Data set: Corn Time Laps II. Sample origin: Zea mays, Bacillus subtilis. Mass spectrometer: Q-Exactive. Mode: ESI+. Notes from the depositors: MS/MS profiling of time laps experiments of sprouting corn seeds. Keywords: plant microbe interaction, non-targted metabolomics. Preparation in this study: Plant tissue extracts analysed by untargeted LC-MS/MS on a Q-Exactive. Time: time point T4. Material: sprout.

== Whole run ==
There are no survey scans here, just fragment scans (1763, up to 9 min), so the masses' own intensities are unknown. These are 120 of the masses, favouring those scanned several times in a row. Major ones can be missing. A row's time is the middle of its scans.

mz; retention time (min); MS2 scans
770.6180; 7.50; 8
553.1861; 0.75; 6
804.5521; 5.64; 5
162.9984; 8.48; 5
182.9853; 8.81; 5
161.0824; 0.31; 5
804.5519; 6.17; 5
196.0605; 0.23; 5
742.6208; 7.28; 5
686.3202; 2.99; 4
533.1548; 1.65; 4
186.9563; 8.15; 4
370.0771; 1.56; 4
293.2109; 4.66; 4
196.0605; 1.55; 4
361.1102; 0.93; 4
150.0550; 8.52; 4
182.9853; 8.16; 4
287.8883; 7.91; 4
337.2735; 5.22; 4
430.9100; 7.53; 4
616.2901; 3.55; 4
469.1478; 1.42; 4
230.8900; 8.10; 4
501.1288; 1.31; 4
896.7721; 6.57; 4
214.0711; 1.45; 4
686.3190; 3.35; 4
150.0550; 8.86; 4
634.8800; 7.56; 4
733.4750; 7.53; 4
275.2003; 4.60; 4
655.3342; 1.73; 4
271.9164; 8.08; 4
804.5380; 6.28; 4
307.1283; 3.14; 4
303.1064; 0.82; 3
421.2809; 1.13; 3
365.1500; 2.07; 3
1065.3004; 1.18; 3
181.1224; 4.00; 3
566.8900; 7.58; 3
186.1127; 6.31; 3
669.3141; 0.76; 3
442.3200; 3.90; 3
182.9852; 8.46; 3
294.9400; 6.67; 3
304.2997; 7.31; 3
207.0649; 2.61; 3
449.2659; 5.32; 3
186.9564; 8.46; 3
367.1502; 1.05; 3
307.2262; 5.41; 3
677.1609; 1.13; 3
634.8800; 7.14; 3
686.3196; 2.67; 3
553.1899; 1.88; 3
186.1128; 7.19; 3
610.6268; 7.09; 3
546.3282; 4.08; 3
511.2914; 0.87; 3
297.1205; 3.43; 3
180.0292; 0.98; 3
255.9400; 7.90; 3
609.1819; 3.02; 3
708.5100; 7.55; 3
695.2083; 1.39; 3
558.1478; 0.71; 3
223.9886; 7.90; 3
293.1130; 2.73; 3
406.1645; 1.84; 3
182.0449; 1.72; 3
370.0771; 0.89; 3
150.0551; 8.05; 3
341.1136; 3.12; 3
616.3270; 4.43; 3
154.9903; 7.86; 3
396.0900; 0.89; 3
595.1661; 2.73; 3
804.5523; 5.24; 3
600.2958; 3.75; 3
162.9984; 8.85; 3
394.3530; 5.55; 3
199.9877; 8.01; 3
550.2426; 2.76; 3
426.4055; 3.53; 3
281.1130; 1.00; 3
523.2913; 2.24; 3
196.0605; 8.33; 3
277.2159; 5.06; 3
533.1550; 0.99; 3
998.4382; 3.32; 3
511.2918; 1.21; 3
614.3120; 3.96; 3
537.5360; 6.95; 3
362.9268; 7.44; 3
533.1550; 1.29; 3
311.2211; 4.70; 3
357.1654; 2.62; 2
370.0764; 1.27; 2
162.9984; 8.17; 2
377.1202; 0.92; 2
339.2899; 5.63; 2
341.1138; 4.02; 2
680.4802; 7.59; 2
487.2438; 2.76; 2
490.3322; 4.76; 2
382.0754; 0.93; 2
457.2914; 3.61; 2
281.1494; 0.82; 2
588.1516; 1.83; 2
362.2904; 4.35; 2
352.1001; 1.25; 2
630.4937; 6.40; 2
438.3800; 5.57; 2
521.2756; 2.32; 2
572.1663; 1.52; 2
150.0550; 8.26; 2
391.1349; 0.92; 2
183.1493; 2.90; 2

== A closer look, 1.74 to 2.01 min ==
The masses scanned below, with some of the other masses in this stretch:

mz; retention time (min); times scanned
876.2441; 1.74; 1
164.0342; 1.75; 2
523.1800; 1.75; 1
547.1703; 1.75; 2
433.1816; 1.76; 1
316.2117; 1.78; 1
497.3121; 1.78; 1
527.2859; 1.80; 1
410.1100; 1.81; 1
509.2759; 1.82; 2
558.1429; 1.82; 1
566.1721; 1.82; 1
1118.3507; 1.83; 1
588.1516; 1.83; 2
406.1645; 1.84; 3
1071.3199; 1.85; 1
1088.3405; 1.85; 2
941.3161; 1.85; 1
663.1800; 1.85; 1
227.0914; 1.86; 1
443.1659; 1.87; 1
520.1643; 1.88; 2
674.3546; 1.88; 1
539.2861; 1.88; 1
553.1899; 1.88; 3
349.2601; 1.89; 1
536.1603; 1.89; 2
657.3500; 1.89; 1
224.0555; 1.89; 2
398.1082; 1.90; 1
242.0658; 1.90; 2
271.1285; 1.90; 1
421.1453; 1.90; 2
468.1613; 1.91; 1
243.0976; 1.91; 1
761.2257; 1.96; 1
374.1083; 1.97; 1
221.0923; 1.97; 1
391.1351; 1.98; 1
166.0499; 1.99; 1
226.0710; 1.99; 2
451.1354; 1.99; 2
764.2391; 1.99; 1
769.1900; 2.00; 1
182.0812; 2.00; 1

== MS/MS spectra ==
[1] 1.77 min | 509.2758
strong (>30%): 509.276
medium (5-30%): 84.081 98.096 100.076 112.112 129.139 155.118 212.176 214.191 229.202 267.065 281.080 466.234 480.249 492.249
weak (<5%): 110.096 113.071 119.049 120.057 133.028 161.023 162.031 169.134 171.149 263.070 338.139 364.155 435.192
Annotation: Ion C28H37N4O5+, likely [M+H]+ of C28H36N4O5; structure open. Confidence 0.99.
Fragment ions: 84.081 = C5H10N+; 98.096 = C6H12N+; 100.076 = C5H10NO+; 110.096 = C7H12N+; 112.112 = C7H14N+; 113.071 = C5H9N2O+; 119.049 = C8H7O+; 120.057 = C8H8O+•; 129.139 = C7H17N2+; 133.028 = C8H5O2+; 155.118 = C8H15N2O+; 161.023 = C9H5O3+; 169.134 = C9H17N2O+; 171.149 = C9H19N2O+; 212.176 = C11H22N3O+; 214.191 = C11H24N3O+; 229.202 = C11H25N4O+; 263.070 = C17H11O3+; 267.065 = C16H11O4+; 281.080 = C17H13O4+; 338.139 = C20H20NO4+ (loss of C8H17N3O); 364.155 = C22H22NO4+ (loss of C6H15N3O); 435.192 = C25H27N2O5+ (loss of C3H10N2); 466.234 = C26H32N3O5+ (loss of C2H5N); 480.249 = C27H34N3O5+ (loss of CH3N); 492.249 = C28H34N3O5+ (loss of NH3); 509.276 = C28H37N4O5+ precursor

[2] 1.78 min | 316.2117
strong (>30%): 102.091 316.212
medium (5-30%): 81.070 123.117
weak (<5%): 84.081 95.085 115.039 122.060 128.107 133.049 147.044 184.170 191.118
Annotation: Ion C16H30NO5+, likely [M+H]+ of C16H29NO5; structure open. Confidence 0.91.
Possible structures for C16H29NO5 [M+H]+ (probability): COC(=O)CCC(=O)OCCN1C(C)(C)CC(O)CC1(C)C, p=0.11; CC1(C)CC(OC(=O)CCCC(=O)O)CC(C)(C)N1CCO (in silico), p=0.03; COC(=O)CCC(=O)OC1CC(C)(C)N(CCO)C(C)(C)C1 (in silico), p=0.03; other, p=0.83
Fragment ions: 81.070 = C6H9+; 84.081 = C5H10N+; 102.091 = C5H12NO+; 123.117 = C9H15+ (loss of C7H15NO5); 316.212 = C16H30NO5+ precursor

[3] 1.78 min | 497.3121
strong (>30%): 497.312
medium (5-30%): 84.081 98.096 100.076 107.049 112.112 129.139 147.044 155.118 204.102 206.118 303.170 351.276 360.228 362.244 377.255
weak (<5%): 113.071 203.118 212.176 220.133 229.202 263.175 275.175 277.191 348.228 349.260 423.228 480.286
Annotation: Ion C28H41N4O4+, likely [M+H]+ of C28H40N4O4; structure open. Confidence 0.91.
Possible structures for C28H40N4O4 [M+H]+ (probability): O=C1CC(c2ccc(O)cc2)NCCCNCCCCN(C(=O)CCc2ccc(O)cc2)CCCN1 (in silico), p=0.20; other, p=0.80
Fragment ions: 84.081 = C5H10N+; 98.096 = C6H12N+; 100.076 = C5H10NO+; 107.049 = C7H7O+; 112.112 = C7H14N+; 113.071 = C5H9N2O+; 129.139 = C7H17N2+; 147.044 = C9H7O2+; 155.118 = C8H15N2O+; 203.118 = C12H15N2O+; 204.102 = C12H14NO2+; 206.118 = C12H16NO2+; 212.176 = C11H22N3O+; 220.133 = C13H18NO2+; 229.202 = C11H25N4O+; 263.175 = C15H23N2O2+; 275.175 = C16H23N2O2+; 277.191 = C16H25N2O2+; 303.170 = C17H23N2O3+ (loss of C11H18N2O); 348.228 = C19H30N3O3+ (loss of C9H11NO); 349.260 = C19H33N4O2+ (loss of C9H8O2); 351.276 = C19H35N4O2+ (loss of C9H6O2); 360.228 = C20H30N3O3+ (loss of C8H11NO); 362.244 = C20H32N3O3+ (loss of C8H9NO); 377.255 = C20H33N4O3+ (loss of C8H8O); 423.228 = C25H31N2O4+ (loss of C3H10N2); 480.286 = C28H38N3O4+ (loss of NH3); 497.312 = C28H41N4O4+ precursor

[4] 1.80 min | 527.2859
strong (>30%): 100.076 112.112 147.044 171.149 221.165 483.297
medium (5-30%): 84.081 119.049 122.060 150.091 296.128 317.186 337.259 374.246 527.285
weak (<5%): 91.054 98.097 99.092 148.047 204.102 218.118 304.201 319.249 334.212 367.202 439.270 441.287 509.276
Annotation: Ion C28H39N4O6+, likely [M+H]+ of C28H38N4O6; structure open. Confidence 0.76.
Fragment ions: 84.081 = C5H10N+; 99.092 = C5H11N2+; 100.076 = C5H10NO+; 112.112 = C7H14N+; 119.049 = C8H7O+; 122.060 = C7H8NO+; 147.044 = C9H7O2+; 150.091 = C9H12NO+; 171.149 = C9H19N2O+; 218.118 = C13H16NO2+; 221.165 = C13H21N2O+; 296.128 = C18H18NO3+; 317.186 = C18H25N2O3+; 367.202 = C22H27N2O3+ (loss of C6H12N2O3); 483.297 = C27H39N4O4+ (loss of CO2); 527.285 = C28H39N4O6+ precursor

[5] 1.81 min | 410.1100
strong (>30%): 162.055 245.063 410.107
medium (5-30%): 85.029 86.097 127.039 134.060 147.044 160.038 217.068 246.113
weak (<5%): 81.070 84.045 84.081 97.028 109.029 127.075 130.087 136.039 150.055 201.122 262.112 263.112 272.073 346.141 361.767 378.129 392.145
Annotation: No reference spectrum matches. Formula: undetermined. Small ions: 127.039 C6H7O3+, 86.097 C5H12N+, 85.029 C4H5O2+.

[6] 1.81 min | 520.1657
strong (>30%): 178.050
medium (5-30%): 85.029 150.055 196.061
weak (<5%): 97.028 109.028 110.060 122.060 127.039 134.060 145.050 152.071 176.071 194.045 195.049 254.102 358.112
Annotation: Ion formula C21H30NO14+; adduct and structure open. Confidence 1.00.
Fragment ions: 85.029 = C4H5O2+; 150.055 = C8H8NO2+; 178.050 = C9H8NO3+; 196.061 = C9H10NO4+

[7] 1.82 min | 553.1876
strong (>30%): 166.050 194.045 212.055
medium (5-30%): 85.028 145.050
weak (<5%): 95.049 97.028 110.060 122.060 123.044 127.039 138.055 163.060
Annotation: [M+NH4]+ of C21H29NO15; a weak lead is DIBOA dihexose, COc1ccc2c(c1)OC(OC1OC(CO)C(O)C(OC3OC(CO)C(O)C(O)C3O)C1O)C(=O)N2O or something close to it. Confidence 0.53.
Possible structures for C21H29NO15 [M+NH4]+ (probability): DIBOA dihexose, COc1ccc2c(c1)OC(OC1OC(CO)C(O)C(OC3OC(CO)C(O)C(O)C3O)C1O)C(=O)N2O, p=0.26; COc1ccc2c(c1)OC(OC1OC(CO)C(O)C(O)C1O)C(=O)N2OC1OC(CO)C(O)C(O)C1O, p=0.13; COc1ccc2c(c1)OC(OC1OC(COC3OC(CO)C(O)C(O)C3O)C(O)C(O)C1O)C(=O)N2O (in silico), p=0.05; COc1ccc2c(c1)OC(OC1OC(CO)C(OC3OC(CO)C(O)C(O)C3O)C(O)C1O)C(=O)N2O (in silico), p=0.03; DIMBOA + O-Hex-Hex, COc1ccc2c(c1)OC(OC1OC(CO)C(O)C(O)C1OC1OC(CO)C(O)C(O)C1O)C(=O)N2O (in silico), p=0.03; other, p=0.50
Fragment ions: 85.028 = C4H5O2+; 145.050 = C6H9O4+; 166.050 = C8H8NO3+; 194.045 = C9H8NO4+; 212.055 = C9H10NO5+

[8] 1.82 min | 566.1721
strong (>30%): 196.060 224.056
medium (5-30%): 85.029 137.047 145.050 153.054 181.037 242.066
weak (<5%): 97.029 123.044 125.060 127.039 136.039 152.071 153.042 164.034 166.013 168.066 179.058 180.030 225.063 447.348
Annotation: Best ion formula, uncertain: C22H32NO16+. Confidence 0.82.
Fragment ions: 85.029 = C4H5O2+; 145.050 = C6H9O4+; 153.054 = C8H9O3+; 181.037 = C8H7NO4+•; 196.060 = C9H10NO4+; 224.056 = C10H10NO5+; 242.066 = C10H12NO6+

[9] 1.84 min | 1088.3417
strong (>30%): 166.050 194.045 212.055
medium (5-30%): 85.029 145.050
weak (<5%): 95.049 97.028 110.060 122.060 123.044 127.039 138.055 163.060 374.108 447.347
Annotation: Ion C42H62N3O30+, likely [2M+NH4]+ of C21H29NO15; structure open. Another ion of the same compound would help confirm this. Confidence 0.93.
Fragment ions: 85.029 = C4H5O2+; 145.050 = C6H9O4+; 166.050 = C8H8NO3+; 194.045 = C9H8NO4+; 212.055 = C9H10NO5+

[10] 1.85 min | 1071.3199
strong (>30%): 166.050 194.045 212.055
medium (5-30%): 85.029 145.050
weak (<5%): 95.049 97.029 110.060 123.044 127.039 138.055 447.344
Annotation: Elutes with scan 7, and the two masses fit one molecule, C21H29NO15, as [M+NH4]+ there and [2M+H]+ here. That would make the ion C42H59N2O30+.
Fragment ions: 85.029 = C4H5O2+; 145.050 = C6H9O4+; 166.050 = C8H8NO3+; 194.045 = C9H8NO4+; 212.055 = C9H10NO5+

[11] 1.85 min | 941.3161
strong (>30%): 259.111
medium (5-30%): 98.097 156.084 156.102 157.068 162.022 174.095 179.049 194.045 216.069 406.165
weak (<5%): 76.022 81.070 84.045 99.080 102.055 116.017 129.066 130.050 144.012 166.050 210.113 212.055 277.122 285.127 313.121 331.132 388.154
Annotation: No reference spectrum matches. Formula: undetermined. Small ions: 156.102 C8H14NO2+, 98.097 C6H12N+.

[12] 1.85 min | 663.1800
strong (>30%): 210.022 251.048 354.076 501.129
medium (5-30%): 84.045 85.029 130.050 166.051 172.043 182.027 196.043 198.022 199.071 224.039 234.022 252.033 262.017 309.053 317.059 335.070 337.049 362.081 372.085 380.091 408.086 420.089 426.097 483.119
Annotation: Best ion formula, uncertain: C25H35N4O15S+. Confidence 0.81.
Fragment ions: 84.045 = C4H6NO+; 85.029 = C4H5O2+; 130.050 = C5H8NO3+; 166.051 = C8H8NO3+; 172.043 = C7H10NO2S+; 182.027 = C8H8NO2S+; 196.043 = C9H10NO2S+; 198.022 = C8H8NO3S+; 199.071 = C8H11N2O4+; 210.022 = C9H8NO3S+; 234.022 = C11H8NO3S+; 252.033 = C11H10NO4S+; 262.017 = C12H8NO4S+; 380.091 = C16H18N3O6S+; 408.086 = C17H18N3O7S+; 426.097 = C17H20N3O8S+; 483.119 = C19H23N4O9S+ (loss of C6H12O6); 501.129 = C19H25N4O10S+ (loss of C6H10O5)

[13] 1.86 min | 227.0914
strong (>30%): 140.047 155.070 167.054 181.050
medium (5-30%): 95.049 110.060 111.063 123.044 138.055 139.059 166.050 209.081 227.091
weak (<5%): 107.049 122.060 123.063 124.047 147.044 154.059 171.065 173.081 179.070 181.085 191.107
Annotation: Ion C11H15O5+, likely [M+H]+ of C11H14O5; structure open. Confidence 0.94.
Possible structures for C11H14O5 [M+H]+ (probability): COc1cc(C(=O)CCO)cc(OC)c1O, p=0.48; other, p=0.52
Fragment ions: 95.049 = C6H7O+ (loss of C5H8O4); 123.044 = C7H7O2+ (loss of C4H8O3); 140.047 = C7H8O3+•; 147.044 = C9H7O2+; 155.070 = C8H11O3+ (loss of C3H4O2); 181.050 = C9H9O4+ (loss of C2H6O); 209.081 = C11H13O4+ (loss of H2O); 227.091 = C11H15O5+ precursor

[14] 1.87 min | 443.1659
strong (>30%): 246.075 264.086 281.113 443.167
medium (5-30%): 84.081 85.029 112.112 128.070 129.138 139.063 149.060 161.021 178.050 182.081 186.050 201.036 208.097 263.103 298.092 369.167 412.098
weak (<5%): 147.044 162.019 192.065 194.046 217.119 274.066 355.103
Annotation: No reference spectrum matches. Formula candidates: C19H27N2O10+ 0.54. The first would be C19H26N2O10 as [M+H]+. If C19H27N2O10+: peaks explained: 369.167 C17H25N2O7+, 355.103 C16H19O9+, 298.092 C13H16NO7+, 281.113 C13H17N2O5+, 264.086 C13H14NO5+, 263.103 C13H15N2O4+, 246.075 C13H12NO4+, 217.119 C9H17N2O4+, 208.097 C11H14NO3+, 201.036 C3H9N2O8+, 192.065 C10H10NO3+, 182.081 C9H12NO3+, 178.050 C9H8NO3+, 149.060 C9H9O2+, 147.044 C9H7O2+, 129.138 C7H17N2+, 128.070 C6H10NO2+, 112.112 C7H14N+, 85.029 C4H5O2+, 84.081 C5H10N+. Losses from the precursor: C2H2O3 to 369.167, C6H10O5 to 281.113, C6H12O6 to 263.103.

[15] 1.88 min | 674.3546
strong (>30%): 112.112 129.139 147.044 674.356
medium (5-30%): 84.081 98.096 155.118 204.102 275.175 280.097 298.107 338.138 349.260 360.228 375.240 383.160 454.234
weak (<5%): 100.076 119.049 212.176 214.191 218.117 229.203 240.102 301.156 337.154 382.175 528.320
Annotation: Ion C37H48N5O7+, likely [M+H]+ of C37H47N5O7; structure open. Confidence 0.76.
Fragment ions: 84.081 = C5H10N+; 98.096 = C6H12N+; 100.076 = C5H10NO+; 112.112 = C7H14N+; 119.049 = C8H7O+; 129.139 = C7H17N2+; 147.044 = C9H7O2+; 155.118 = C8H15N2O+; 204.102 = C12H14NO2+; 212.176 = C11H22N3O+; 214.191 = C11H24N3O+; 218.117 = C13H16NO2+; 229.203 = C11H25N4O+; 240.102 = C15H14NO2+; 275.175 = C16H23N2O2+; 280.097 = C17H14NO3+; 298.107 = C17H16NO4+; 301.156 = C17H21N2O3+; 337.154 = C20H21N2O3+; 338.138 = C20H20NO4+; 360.228 = C20H30N3O3+; 382.175 = C21H24N3O4+; 383.160 = C21H23N2O5+; 454.234 = C25H32N3O5+; 674.356 = C37H48N5O7+ precursor

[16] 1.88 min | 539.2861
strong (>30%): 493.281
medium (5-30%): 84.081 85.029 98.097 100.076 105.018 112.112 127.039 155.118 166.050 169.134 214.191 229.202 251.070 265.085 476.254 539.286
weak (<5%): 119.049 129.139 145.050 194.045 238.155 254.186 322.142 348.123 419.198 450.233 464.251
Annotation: Ion C29H39N4O6+, likely [M+H]+ of C29H38N4O6; structure open. Confidence 0.97.
Fragment ions: 84.081 = C5H10N+; 85.029 = C4H5O2+; 98.097 = C6H12N+; 100.076 = C5H10NO+; 105.018 = C3H5O4+; 112.112 = C7H14N+; 127.039 = C6H7O3+; 129.139 = C7H17N2+; 155.118 = C8H15N2O+; 166.050 = C8H8NO3+; 169.134 = C9H17N2O+; 214.191 = C11H24N3O+; 229.202 = C11H25N4O+; 251.070 = C16H11O3+; 254.186 = C13H24N3O2+; 265.085 = C17H13O3+; 476.254 = C28H34N3O4+ (loss of CH5NO2); 493.281 = C28H37N4O4+ (loss of CH2O2); 539.286 = C29H39N4O6+ precursor

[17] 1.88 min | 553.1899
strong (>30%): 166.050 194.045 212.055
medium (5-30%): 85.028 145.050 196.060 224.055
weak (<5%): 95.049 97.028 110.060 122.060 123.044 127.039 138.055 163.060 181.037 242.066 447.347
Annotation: [M+NH4]+ of C21H29NO15; a weak lead is DIBOA dihexose, COc1ccc2c(c1)OC(OC1OC(CO)C(O)C(OC3OC(CO)C(O)C(O)C3O)C1O)C(=O)N2O or something close to it. Confidence 0.53.
Possible structures for C21H29NO15 [M+NH4]+ (probability): DIBOA dihexose, COc1ccc2c(c1)OC(OC1OC(CO)C(O)C(OC3OC(CO)C(O)C(O)C3O)C1O)C(=O)N2O, p=0.26; COc1ccc2c(c1)OC(OC1OC(CO)C(O)C(O)C1O)C(=O)N2OC1OC(CO)C(O)C(O)C1O, p=0.13; COc1ccc2c(c1)OC(OC1OC(COC3OC(CO)C(O)C(O)C3O)C(O)C(O)C1O)C(=O)N2O (in silico), p=0.05; COc1ccc2c(c1)OC(OC1OC(CO)C(OC3OC(CO)C(O)C(O)C3O)C(O)C1O)C(=O)N2O (in silico), p=0.03; DIMBOA + O-Hex-Hex, COc1ccc2c(c1)OC(OC1OC(CO)C(O)C(O)C1OC1OC(CO)C(O)C(O)C1O)C(=O)N2O (in silico), p=0.03; other, p=0.50
Fragment ions: 85.028 = C4H5O2+; 138.055 = C7H8NO2+; 145.050 = C6H9O4+; 166.050 = C8H8NO3+; 194.045 = C9H8NO4+; 196.060 = C9H10NO4+; 212.055 = C9H10NO5+; 224.055 = C10H10NO5+

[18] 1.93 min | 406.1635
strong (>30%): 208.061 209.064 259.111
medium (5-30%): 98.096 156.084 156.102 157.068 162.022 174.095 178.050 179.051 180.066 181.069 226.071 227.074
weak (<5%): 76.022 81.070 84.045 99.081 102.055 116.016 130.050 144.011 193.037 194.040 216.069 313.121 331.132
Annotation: Best ion formula, uncertain: C16H28N3O7S+. Confidence 0.67.
Possible structures for C16H27N3O7S [M+H]+ (probability): CCCC(CC=O)SCC(NC(=O)CCC(N)C(=O)O)C(=O)NCC(=O)O, p=0.26; other, p=0.74
Fragment ions: 76.022 = C2H6NS+; 81.070 = C6H9+; 84.045 = C4H6NO+; 98.096 = C6H12N+; 116.016 = C4H6NOS+; 130.050 = C5H8NO3+; 156.084 = C8H14NS+; 156.102 = C8H14NO2+; 157.068 = C8H13OS+; 162.022 = C5H8NO3S+; 174.095 = C8H16NOS+; 178.050 = C9H8NO3+; 180.066 = C9H10NO3+; 181.069 = C10H13OS+; 208.061 = C10H10NO4+; 209.064 = C11H13O2S+ (loss of C5H15N3O5); 216.069 = C9H14NO3S+ (loss of C7H14N2O4); 226.071 = C10H12NO5+ (loss of C6H16N2O2S); 227.074 = C11H15O3S+ (loss of C5H13N3O4); 259.111 = C11H19N2O3S+ (loss of C5H9NO4)

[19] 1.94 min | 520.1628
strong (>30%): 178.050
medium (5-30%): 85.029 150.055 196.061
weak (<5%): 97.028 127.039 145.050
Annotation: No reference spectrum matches. Formula candidates: C19H31NNaO14+ 0.31; C25H30NO9S+ 0.21; C28H26NO9+ 0.10. Small ions: 85.029 C4H5O2+.

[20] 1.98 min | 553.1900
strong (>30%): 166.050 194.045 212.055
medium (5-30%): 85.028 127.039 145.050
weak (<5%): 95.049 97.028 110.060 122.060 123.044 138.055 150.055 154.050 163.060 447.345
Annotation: [M+NH4]+ of C21H29NO15; a weak lead is DIBOA dihexose, COc1ccc2c(c1)OC(OC1OC(CO)C(O)C(OC3OC(CO)C(O)C(O)C3O)C1O)C(=O)N2O or something close to it. Confidence 0.53.
Possible structures for C21H29NO15 [M+NH4]+ (probability): DIBOA dihexose, COc1ccc2c(c1)OC(OC1OC(CO)C(O)C(OC3OC(CO)C(O)C(O)C3O)C1O)C(=O)N2O, p=0.26; COc1ccc2c(c1)OC(OC1OC(CO)C(O)C(O)C1O)C(=O)N2OC1OC(CO)C(O)C(O)C1O, p=0.13; COc1ccc2c(c1)OC(OC1OC(COC3OC(CO)C(O)C(O)C3O)C(O)C(O)C1O)C(=O)N2O (in silico), p=0.05; COc1ccc2c(c1)OC(OC1OC(CO)C(OC3OC(CO)C(O)C(O)C3O)C(O)C1O)C(=O)N2O (in silico), p=0.03; DIMBOA + O-Hex-Hex, COc1ccc2c(c1)OC(OC1OC(CO)C(O)C(O)C1OC1OC(CO)C(O)C(O)C1O)C(=O)N2O (in silico), p=0.03; other, p=0.50
Fragment ions: 85.028 = C4H5O2+; 127.039 = C6H7O3+; 145.050 = C6H9O4+; 166.050 = C8H8NO3+; 194.045 = C9H8NO4+; 212.055 = C9H10NO5+

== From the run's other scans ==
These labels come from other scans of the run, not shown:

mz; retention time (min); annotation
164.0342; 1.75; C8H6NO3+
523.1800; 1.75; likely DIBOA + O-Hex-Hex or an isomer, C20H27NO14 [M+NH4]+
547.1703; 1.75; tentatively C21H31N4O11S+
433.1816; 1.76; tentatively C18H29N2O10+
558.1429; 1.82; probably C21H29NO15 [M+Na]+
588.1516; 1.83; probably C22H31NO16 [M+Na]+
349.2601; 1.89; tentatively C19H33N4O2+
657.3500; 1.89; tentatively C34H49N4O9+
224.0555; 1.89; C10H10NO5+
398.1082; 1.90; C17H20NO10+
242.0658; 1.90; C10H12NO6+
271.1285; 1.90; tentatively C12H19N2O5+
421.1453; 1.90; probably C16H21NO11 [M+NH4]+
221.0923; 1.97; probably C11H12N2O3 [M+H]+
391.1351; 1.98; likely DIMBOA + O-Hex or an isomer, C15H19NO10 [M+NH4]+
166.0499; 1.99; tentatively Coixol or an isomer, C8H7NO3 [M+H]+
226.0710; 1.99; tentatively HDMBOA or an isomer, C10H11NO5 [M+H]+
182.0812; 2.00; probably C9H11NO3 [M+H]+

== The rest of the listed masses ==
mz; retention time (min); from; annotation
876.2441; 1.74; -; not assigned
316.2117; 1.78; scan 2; probably C16H29NO5 [M+H]+
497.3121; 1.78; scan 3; probably C28H40N4O4 [M+H]+
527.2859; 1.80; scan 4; probably C28H38N4O6 [M+H]+
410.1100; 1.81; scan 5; not assigned
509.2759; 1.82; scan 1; probably C28H36N4O5 [M+H]+
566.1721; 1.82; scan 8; tentatively C22H32NO16+
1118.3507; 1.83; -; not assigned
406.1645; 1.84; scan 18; tentatively C16H28N3O7S+
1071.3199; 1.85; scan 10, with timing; probably [2M+H]+ of the molecule that gives 553.1899 (tentatively DIBOA dihexose or an isomer)
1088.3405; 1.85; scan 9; probably C21H29NO15 [2M+NH4]+
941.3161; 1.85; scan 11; not assigned
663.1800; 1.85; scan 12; tentatively C25H35N4O15S+
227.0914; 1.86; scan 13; probably C11H14O5 [M+H]+
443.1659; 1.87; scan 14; not assigned
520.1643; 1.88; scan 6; C21H30NO14+
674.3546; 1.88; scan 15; probably C37H47N5O7 [M+H]+
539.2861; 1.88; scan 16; probably C29H38N4O6 [M+H]+
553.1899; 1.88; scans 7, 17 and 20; tentatively DIBOA dihexose or an isomer, C21H29NO15 [M+NH4]+
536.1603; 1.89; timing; probably [M+H]+ of the molecule that gives 558.1429 (C21H29NO15)
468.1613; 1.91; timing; probably [2M+NH4]+ of the molecule that gives 226.0710 (tentatively HDMBOA or an isomer)
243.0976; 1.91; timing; probably [M+NH4]+ of the molecule that gives 226.0710 (tentatively HDMBOA or an isomer)
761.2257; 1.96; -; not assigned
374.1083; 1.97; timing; probably [M+H]+ of the molecule that gives 391.1351 (likely DIMBOA + O-Hex or an isomer)
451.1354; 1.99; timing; probably [2M+H]+ of the molecule that gives 226.0710 (tentatively HDMBOA or an isomer)
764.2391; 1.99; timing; probably [2M+NH4]+ of the molecule that gives 391.1351 (likely DIMBOA + O-Hex or an isomer)
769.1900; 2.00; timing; probably [2M+Na]+ of the molecule that gives 391.1351 (likely DIMBOA + O-Hex or an isomer)

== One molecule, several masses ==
- At 1.82 min, 2 masses probably come from one molecule, C21H29NO15: 558.1429 [M+Na]+ and 536.1603 [M+H]+.
- At 1.88 min, 2 masses probably come from one molecule, tentatively DIBOA dihexose or an isomer (C21H29NO15): 553.1899 [M+NH4]+ and 1071.3199 [2M+H]+.
- At 1.98 min, 4 masses probably come from one molecule, likely DIMBOA + O-Hex or an isomer (C15H19NO10): 391.1351 [M+NH4]+, 374.1083 [M+H]+, 769.1900 [2M+Na]+ and 764.2391 [2M+NH4]+.
- At 1.99 min, 4 masses probably come from one molecule, tentatively HDMBOA or an isomer (C10H11NO5): 226.0710 [M+H]+, 243.0976 [M+NH4]+, 451.1354 [2M+H]+ and 468.1613 [2M+NH4]+.